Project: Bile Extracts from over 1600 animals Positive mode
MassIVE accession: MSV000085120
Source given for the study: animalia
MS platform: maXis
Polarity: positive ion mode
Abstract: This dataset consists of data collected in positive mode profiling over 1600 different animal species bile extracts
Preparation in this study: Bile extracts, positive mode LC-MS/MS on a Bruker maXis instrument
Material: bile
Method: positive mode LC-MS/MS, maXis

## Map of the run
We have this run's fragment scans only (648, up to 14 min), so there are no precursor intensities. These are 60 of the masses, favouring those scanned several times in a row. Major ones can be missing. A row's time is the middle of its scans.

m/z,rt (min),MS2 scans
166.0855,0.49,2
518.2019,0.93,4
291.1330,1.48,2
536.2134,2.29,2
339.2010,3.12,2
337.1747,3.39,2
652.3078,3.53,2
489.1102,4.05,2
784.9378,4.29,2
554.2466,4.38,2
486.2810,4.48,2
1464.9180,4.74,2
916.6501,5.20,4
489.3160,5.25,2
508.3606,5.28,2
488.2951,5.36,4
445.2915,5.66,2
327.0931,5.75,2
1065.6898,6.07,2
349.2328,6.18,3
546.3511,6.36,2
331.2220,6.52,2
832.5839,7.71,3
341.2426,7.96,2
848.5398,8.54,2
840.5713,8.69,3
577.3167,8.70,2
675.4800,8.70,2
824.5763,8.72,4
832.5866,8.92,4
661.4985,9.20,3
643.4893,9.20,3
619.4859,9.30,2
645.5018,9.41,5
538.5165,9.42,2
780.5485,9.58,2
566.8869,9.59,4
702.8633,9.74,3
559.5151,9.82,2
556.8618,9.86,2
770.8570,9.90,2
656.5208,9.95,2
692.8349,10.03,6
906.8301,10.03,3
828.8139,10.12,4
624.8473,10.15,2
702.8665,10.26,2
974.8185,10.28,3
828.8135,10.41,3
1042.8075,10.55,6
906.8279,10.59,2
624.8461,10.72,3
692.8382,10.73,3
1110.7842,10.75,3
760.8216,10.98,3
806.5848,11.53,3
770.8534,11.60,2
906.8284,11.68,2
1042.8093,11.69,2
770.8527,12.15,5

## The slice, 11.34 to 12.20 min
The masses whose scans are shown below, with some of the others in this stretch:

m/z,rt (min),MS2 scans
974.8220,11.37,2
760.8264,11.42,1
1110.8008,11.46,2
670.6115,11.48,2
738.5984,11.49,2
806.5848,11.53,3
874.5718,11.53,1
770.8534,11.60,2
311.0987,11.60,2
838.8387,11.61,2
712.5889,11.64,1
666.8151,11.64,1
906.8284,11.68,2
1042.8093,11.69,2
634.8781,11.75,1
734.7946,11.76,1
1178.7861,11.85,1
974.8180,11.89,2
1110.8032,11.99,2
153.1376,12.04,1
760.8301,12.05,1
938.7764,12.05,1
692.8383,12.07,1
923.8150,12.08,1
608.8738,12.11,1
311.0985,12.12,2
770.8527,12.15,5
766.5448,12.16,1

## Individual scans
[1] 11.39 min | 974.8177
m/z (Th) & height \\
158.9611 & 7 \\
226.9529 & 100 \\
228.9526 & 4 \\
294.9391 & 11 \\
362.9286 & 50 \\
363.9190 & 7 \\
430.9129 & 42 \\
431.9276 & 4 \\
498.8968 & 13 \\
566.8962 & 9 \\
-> Reads as salt cluster ion. (p = 0.65)

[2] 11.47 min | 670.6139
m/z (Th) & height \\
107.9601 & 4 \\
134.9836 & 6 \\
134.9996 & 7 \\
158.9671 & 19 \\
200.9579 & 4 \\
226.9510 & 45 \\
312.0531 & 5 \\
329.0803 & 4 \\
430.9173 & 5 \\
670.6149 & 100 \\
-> Reads as inorganic or metal-containing ion. (p = 0.80)

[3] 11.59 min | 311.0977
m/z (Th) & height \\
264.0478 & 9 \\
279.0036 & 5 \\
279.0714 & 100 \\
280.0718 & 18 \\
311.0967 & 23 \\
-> Tentatively COC(=O)c1cccnc1Nc1cccc(C(F)(F)F)c1C (C15H13F3N2O2, [M+H]+). (p = 0.69).
Possible structures for C15H13F3N2O2 [M+H]+ (probability):
  COC(=O)c1cccnc1Nc1cccc(C(F)(F)F)c1C 0.69
  something else 0.31
Peaks:
  279.0714: C14H10F3N2O+ (loss of CH4O)
  311.0967: precursor

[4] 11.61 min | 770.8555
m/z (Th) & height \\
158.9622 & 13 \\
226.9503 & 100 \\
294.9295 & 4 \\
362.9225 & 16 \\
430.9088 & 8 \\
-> Reads as salt cluster ion. (p = 0.90)

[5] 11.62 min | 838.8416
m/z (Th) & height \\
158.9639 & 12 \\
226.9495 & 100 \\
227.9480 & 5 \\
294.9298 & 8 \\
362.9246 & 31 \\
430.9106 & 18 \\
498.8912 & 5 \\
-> Reads as salt cluster ion. (p = 0.89)

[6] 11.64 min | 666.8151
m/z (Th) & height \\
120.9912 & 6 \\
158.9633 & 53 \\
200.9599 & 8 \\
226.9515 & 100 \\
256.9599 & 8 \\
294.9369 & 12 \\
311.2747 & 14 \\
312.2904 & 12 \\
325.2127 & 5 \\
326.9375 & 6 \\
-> Likely salt cluster ion: C7H11O16Cl2Na9K+. (p = 0.61)

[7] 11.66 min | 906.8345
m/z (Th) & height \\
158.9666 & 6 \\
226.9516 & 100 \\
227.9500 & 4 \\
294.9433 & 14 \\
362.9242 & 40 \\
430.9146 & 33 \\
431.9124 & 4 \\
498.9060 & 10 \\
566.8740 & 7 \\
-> Likely salt cluster ion: C13H13O26Na14+. A better scan would help confirm this. (p = 0.88)

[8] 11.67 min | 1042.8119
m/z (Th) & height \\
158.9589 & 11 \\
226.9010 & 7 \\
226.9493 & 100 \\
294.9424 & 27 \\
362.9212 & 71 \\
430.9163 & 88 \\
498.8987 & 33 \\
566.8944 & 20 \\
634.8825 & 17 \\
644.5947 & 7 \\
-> Likely salt cluster ion: C15H11O26F6Na14+. (p = 0.94)

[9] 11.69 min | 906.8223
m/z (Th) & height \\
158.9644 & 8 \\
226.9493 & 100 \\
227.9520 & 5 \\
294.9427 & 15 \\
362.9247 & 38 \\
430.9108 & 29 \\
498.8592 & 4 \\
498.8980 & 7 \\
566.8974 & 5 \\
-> Reads as salt cluster ion. (p = 0.90)

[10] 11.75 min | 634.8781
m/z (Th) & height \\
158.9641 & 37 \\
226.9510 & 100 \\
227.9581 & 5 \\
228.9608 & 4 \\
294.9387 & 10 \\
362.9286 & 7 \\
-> Reads as salt cluster ion. (p = 0.80)

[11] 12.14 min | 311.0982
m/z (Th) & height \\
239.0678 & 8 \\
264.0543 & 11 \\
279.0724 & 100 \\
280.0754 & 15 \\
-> Tentatively COC(=O)c1cccnc1Nc1cccc(C(F)(F)F)c1C (C15H13F3N2O2, [M+H]+). (p = 0.69).
Possible structures for C15H13F3N2O2 [M+H]+ (probability):
  COC(=O)c1cccnc1Nc1cccc(C(F)(F)F)c1C 0.69
  something else 0.31
Peaks:
  239.0678: C13H10F3O+ (loss of C2H4N2O)
  279.0724: C14H10F3N2O+ (loss of CH4O)

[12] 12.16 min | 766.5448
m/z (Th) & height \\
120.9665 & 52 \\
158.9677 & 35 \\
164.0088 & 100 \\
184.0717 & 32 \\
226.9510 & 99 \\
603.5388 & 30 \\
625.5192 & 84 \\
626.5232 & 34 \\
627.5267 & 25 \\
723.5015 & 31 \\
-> Ion formula C43H77NO8P+; adduct and structure open. (p = 0.92).
Peaks:
  120.9665: C2H2O4P+
  158.9677: CH4O7P+
  164.0088: C4H7NO4P+
  184.0717: C5H15NO4P+
  603.5388: C39H71O4+ (loss of C4H6NO4P)
  625.5192: C41H69O4+ (loss of C2H8NO4P)
  723.5015: C41H72O8P+ (loss of C2H5N)

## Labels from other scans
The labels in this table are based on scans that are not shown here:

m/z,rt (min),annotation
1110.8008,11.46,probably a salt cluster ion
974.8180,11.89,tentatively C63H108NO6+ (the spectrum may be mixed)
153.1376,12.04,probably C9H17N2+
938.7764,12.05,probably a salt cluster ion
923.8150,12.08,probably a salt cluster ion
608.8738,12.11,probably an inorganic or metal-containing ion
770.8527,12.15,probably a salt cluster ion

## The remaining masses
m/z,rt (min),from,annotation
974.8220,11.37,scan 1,probably a salt cluster ion
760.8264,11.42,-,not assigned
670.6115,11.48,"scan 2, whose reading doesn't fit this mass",not assigned
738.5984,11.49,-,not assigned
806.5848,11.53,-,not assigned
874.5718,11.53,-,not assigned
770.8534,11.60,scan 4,probably a salt cluster ion
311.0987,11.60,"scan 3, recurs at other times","tentatively COC(=O)c1cccnc1Nc1cccc(C(F)(F)F)c1C, C15H13F3N2O2 [M+H]+ (perhaps background, or a peak's tail)"
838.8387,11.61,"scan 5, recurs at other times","probably a salt cluster ion (perhaps background, or a peak's tail)"
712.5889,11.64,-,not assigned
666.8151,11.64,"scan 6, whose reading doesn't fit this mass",not assigned
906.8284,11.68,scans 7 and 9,probably a salt cluster ion
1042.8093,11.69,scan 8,probably a salt cluster ion
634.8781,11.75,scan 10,probably a salt cluster ion
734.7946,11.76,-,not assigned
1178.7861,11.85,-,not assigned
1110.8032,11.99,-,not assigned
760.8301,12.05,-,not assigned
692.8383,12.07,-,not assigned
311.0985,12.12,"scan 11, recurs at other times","tentatively COC(=O)c1cccnc1Nc1cccc(C(F)(F)F)c1C, C15H13F3N2O2 [M+H]+ (perhaps background, or a peak's tail)"
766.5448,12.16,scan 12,C43H77NO8P+